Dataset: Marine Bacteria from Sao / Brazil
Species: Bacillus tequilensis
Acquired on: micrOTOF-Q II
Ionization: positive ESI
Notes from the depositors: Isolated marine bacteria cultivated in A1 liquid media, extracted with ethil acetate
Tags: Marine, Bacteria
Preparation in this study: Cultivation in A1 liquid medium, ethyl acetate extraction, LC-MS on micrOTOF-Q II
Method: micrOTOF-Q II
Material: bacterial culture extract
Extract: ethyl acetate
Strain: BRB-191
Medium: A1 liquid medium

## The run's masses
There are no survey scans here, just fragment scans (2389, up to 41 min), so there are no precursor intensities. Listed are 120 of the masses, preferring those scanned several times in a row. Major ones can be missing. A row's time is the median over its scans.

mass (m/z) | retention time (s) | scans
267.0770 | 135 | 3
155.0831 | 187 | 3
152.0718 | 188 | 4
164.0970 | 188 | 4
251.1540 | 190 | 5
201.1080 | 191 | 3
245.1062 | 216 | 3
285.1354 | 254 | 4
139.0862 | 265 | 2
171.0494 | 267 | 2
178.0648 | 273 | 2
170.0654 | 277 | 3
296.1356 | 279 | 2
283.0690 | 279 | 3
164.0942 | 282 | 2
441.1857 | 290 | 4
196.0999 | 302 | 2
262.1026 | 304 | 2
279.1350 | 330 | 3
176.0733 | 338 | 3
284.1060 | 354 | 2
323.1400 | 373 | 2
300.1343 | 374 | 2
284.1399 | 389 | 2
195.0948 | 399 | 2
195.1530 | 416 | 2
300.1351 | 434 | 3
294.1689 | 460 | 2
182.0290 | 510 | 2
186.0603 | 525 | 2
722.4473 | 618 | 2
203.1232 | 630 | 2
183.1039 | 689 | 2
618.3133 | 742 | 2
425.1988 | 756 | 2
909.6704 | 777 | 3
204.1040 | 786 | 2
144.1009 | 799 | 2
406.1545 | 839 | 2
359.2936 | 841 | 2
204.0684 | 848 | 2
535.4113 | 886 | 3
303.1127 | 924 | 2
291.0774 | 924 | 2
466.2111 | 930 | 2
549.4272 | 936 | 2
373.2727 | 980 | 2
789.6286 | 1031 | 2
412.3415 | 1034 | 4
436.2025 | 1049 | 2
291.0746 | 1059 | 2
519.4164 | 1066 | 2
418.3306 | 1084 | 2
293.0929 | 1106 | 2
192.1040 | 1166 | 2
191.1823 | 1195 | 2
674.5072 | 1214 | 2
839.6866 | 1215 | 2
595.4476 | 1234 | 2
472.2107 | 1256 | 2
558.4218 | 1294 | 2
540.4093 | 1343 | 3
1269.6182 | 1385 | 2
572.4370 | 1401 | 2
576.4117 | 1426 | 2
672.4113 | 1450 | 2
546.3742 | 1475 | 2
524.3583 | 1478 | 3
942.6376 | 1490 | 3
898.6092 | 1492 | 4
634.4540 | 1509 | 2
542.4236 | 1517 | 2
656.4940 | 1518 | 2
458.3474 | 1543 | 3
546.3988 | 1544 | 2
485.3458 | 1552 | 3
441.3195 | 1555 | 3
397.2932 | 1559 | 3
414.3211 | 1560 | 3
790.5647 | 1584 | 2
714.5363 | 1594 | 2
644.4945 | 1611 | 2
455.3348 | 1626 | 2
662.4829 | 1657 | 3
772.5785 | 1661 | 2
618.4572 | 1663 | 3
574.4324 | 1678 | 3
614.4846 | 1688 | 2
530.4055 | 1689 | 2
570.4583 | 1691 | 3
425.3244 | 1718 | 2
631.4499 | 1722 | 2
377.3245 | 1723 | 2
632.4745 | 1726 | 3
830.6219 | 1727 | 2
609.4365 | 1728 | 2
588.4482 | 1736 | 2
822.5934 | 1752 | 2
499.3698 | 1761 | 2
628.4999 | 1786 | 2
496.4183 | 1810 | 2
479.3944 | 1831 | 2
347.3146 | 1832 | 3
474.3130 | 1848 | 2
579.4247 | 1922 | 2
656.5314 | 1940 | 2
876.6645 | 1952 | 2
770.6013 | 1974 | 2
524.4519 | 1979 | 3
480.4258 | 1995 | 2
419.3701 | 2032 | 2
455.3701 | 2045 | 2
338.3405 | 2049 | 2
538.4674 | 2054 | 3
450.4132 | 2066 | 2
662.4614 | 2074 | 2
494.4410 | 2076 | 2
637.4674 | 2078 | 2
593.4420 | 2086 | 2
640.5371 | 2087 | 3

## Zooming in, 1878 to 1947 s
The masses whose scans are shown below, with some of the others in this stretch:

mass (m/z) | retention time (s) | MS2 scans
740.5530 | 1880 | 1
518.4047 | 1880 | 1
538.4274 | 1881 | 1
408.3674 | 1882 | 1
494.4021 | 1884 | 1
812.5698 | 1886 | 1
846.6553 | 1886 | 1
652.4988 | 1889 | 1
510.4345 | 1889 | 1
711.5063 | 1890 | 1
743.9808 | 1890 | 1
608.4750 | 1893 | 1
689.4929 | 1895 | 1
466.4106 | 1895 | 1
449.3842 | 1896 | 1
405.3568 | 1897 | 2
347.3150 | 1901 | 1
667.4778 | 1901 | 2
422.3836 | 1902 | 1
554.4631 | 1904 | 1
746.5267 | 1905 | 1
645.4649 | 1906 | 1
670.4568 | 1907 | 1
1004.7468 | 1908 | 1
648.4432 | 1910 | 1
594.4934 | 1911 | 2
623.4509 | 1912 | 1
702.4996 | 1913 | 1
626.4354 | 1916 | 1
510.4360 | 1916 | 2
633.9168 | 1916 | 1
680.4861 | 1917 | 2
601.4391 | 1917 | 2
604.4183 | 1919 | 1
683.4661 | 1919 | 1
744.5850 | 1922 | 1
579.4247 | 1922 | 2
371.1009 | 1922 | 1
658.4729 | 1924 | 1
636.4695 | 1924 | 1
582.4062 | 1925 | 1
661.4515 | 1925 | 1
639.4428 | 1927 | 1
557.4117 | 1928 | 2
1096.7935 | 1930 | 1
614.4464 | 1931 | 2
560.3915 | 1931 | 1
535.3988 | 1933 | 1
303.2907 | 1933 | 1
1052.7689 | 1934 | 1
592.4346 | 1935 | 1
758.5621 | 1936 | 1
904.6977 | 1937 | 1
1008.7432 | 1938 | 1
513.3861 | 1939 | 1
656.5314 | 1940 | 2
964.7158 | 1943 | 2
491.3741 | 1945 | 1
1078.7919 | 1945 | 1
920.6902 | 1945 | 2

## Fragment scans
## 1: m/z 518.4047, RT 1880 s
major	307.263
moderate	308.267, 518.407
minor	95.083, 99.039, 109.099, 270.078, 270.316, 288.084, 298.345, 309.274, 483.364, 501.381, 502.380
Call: Likely formula C28H52O7 ([M+NH4]+, ion C28H56NO7+). Some main peaks are unassigned, so the spectrum may be mixed.

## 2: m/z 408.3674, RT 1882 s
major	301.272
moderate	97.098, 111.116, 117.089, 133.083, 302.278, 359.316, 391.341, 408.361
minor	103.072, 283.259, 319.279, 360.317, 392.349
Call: Likely formula C22H46O5 ([M+NH4]+, ion C22H50NO5+). Some main peaks are unassigned, so the spectrum may be mixed.

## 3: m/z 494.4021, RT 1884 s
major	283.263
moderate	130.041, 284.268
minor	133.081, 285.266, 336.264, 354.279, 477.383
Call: Ion formula C26H56NO7+; adduct and structure open. Some main peaks are unassigned, so the spectrum may be mixed.

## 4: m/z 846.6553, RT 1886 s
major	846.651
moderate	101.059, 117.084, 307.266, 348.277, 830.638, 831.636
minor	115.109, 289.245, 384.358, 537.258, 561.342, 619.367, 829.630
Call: Neutral losses: NH3 to 829.630. Formula: undetermined. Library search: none.

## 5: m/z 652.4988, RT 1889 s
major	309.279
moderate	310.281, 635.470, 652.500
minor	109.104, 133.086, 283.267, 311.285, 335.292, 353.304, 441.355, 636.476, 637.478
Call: Tentatively CCCCCCCCC=CCCCCCCCC(=O)OCCOCCOCCOCCOCCOCCOCCOCCO or a related isomer (C34H66O10, [M+NH4]+). Likely class: Fatty Acyls.
Annotated peaks:
309.279 = C20H37O2+
635.470 = C34H67O10+
652.500 = precursor

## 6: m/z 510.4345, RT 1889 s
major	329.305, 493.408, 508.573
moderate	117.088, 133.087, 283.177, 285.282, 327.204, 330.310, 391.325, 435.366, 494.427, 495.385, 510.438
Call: Neutral losses: NH3 to 493.408. Formula: undetermined. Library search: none.

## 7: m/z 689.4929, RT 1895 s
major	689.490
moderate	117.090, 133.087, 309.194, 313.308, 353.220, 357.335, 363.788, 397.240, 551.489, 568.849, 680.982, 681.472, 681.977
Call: Tentative composition C36H74KO9+.

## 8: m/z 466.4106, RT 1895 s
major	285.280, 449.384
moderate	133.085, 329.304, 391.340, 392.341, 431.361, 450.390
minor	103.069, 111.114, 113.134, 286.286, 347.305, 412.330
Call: Neutral losses: NH3 to 449.384. Formula: undetermined. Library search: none.

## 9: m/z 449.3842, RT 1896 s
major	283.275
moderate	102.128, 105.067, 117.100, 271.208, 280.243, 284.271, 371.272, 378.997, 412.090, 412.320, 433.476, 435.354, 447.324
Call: Low-mass fragments fit 117.100 C5H13N2O+, 102.128 C6H16N+. Formula: undetermined. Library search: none.

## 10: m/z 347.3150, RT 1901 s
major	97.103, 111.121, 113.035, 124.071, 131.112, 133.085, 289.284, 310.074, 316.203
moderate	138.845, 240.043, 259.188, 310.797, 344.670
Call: Ion formula C20H43O4+; adduct and structure open. This ion alone may not settle the call. Some main peaks are unassigned, so the spectrum may be mixed.

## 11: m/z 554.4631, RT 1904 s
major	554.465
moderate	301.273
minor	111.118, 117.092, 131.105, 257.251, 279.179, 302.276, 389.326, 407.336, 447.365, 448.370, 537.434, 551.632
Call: Likely formula C29H60O8 ([M+NH4]+, ion C29H64NO8+).
Annotated peaks:
111.118 = C8H15+
117.092 = C6H13O2+
131.105 = C7H15O2+
279.179 = C13H27O6+
301.273 = C18H37O3+
407.336 = C22H47O6+
537.434 = C29H61O8+
554.465 = precursor

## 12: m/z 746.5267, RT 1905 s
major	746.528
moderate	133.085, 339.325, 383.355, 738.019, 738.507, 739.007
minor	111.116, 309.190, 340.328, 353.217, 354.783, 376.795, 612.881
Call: Low-mass fragments fit 111.116 C8H15+. Formula: undetermined. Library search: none.

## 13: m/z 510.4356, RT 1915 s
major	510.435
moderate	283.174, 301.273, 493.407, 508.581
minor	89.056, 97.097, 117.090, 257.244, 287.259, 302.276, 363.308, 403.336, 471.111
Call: Tentative composition C27H60NO7+. This scan alone may not settle the call.

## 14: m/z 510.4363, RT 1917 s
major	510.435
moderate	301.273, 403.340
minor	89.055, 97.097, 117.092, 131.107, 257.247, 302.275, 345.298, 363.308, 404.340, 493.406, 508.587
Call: Likely formula C27H56O7 ([M+NH4]+, ion C27H60NO7+).

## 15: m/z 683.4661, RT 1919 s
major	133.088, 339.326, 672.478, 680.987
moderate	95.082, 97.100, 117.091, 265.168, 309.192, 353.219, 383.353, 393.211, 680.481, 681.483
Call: Low-mass fragments fit 97.100 C7H13+. Formula: undetermined. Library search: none.

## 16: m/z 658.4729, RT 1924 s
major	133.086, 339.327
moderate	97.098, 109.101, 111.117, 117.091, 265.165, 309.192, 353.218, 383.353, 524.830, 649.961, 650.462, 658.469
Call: Tentative composition C32H68NO12+.
Annotated peaks:
109.101 = C8H13+
111.117 = C8H15+
117.091 = C6H13O2+
133.086 = C6H13O3+
339.327 = C22H43O2+
658.469 = precursor

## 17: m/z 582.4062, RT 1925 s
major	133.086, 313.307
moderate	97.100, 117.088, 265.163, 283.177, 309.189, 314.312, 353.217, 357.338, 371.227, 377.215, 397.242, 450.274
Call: Low-mass fragments fit 97.100 C7H13+. Formula: undetermined. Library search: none.

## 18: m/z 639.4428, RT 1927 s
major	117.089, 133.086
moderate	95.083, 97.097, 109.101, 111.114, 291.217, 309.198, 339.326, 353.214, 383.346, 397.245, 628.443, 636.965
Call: Low-mass fragments fit 109.101 C8H13+. Formula: undetermined. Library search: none.

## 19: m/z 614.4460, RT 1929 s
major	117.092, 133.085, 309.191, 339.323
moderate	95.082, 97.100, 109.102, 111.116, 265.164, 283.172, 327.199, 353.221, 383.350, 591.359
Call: Tentative composition C30H64NO11+.
Annotated peaks:
97.100 = C7H13+
109.102 = C8H13+
111.116 = C8H15+
117.092 = C6H13O2+
133.085 = C6H13O3+
265.164 = C12H25O6+
283.172 = C12H27O7+
309.191 = C14H29O7+
327.199 = C14H31O8+

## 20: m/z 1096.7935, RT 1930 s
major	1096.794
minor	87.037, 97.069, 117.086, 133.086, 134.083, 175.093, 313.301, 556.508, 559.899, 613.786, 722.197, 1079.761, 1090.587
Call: Neutral losses: NH3 to 1079.761. Formula: undetermined. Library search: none.

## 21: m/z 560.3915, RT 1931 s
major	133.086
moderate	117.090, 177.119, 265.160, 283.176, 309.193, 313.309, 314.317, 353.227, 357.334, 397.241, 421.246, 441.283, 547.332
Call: Candidate ion formulas, none certain: C28H54N3O8+, score 0.12. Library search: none.

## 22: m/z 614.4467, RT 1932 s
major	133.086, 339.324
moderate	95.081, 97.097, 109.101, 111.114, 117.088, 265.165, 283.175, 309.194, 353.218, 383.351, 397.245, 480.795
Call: Tentative composition C30H64NO11+.
Annotated peaks:
109.101 = C8H13+
133.086 = C6H13O3+
283.175 = C12H27O7+
353.218 = C16H33O8+
397.245 = C18H37O9+

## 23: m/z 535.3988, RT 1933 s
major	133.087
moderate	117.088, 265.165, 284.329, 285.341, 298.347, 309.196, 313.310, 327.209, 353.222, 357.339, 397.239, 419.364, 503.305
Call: Tentative composition C32H55O6+. Some main peaks are unassigned, so the spectrum may be mixed.

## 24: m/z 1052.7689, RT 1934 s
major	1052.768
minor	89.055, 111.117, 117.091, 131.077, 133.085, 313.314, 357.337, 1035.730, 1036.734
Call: Tentative composition C52H110NO19+.
Annotated peaks:
111.117 = C8H15+
117.091 = C6H13O2+
133.085 = C6H13O3+
1035.730 = C52H107O19+
1036.734 = C51H106NO19+
1052.768 = precursor

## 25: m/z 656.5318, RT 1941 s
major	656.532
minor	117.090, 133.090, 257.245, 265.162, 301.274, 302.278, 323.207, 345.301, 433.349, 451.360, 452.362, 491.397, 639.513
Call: Likely formula C34H70O10 ([M+NH4]+, ion C34H74NO10+). Likely class: Organooxygen compounds.
Annotated peaks:
117.090 = C6H13O2+
257.245 = C16H33O2+
265.162 = C12H25O6+
301.274 = C18H37O3+
323.207 = C15H31O7+
451.360 = C24H51O7+
656.532 = precursor
Chance of each structure for C34H70O10 [M+NH4]+:
CCCCCCCCCCCCOCCOCCOCCOCCOCCOC(C)COC(C)COC(C)COC(C)CO 7%
CCCCCCCCCCCCOCCOCCOCCOCCOCCOCCOC(C)COC(C)COC(C)COC (in silico) 6%
none of these 87%

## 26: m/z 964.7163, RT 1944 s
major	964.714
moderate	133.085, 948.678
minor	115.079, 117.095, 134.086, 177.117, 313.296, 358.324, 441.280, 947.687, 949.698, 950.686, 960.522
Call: Neutral losses: NH3 to 947.687. Formula: undetermined. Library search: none.

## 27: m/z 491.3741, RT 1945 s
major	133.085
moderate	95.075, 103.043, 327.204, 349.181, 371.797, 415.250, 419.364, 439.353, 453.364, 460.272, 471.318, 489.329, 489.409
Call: Tentative composition C30H51O5+. Some main peaks are unassigned, so the spectrum may be mixed.

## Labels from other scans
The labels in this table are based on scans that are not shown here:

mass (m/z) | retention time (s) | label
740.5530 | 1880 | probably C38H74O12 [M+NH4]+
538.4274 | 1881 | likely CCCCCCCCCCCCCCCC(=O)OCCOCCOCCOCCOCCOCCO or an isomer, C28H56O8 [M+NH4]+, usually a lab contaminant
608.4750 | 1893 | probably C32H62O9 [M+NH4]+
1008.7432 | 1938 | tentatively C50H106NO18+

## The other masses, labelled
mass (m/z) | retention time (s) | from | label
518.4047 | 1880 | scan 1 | probably C28H52O7 [M+NH4]+ (the spectrum may be mixed)
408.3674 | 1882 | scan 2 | probably C22H46O5 [M+NH4]+ (the spectrum may be mixed), in a PEG-type series, so probably a contaminant
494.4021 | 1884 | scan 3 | probably C26H56NO7+ (the spectrum may be mixed)
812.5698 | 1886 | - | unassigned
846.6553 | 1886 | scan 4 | unassigned
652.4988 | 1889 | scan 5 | tentatively CCCCCCCCC=CCCCCCCCC(=O)OCCOCCOCCOCCOCCOCCOCCOCCO or an isomer, C34H66O10 [M+NH4]+, usually a lab contaminant
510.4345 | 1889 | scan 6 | unassigned
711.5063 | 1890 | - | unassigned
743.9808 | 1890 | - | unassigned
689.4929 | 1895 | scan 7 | tentatively C36H74KO9+, in a PEG-type series, so probably a contaminant
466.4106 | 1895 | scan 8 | unassigned
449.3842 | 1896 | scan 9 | unassigned
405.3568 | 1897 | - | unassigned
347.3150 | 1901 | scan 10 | probably C20H43O4+ (the spectrum may be mixed)
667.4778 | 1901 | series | probably an ethoxylated polymer, one of a series with steps of C2H4O
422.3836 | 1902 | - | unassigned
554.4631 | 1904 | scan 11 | probably C29H60O8 [M+NH4]+
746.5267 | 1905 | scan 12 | unassigned
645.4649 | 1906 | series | probably an ethoxylated polymer, one of a series with steps of C2H4O
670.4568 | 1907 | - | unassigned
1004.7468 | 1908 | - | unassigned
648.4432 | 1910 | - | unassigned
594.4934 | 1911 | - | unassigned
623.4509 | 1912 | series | probably an ethoxylated polymer, one of a series with steps of C2H4O
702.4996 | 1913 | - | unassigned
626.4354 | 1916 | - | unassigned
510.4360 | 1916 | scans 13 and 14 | probably C27H56O7 [M+NH4]+
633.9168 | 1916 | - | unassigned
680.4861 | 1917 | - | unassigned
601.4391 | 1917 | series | probably an ethoxylated polymer, one of a series with steps of C2H4O
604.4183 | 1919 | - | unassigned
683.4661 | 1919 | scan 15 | unassigned
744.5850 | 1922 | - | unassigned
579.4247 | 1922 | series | probably an ethoxylated polymer, one of a series with steps of C2H4O
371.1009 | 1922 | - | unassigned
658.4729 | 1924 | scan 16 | tentatively C32H68NO12+
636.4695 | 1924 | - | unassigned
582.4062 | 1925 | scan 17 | unassigned
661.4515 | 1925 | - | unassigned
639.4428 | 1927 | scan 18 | unassigned
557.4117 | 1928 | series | probably an ethoxylated polymer, one of a series with steps of C2H4O
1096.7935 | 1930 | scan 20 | unassigned
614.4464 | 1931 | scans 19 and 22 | tentatively C30H64NO11+
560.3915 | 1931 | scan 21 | unassigned
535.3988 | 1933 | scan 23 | tentatively C32H55O6+ (the spectrum may be mixed), in a PEG-type series, so probably a contaminant
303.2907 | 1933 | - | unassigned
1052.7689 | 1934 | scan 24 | tentatively C52H110NO19+
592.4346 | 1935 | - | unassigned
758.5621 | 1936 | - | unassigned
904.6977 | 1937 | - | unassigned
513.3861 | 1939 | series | probably an ethoxylated polymer, one of a series with steps of C2H4O
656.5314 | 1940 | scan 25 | probably C34H70O10 [M+NH4]+, in a PEG-type series, so probably a contaminant
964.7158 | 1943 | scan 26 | unassigned
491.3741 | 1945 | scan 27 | tentatively C30H51O5+ (the spectrum may be mixed), in a PEG-type series, so probably a contaminant
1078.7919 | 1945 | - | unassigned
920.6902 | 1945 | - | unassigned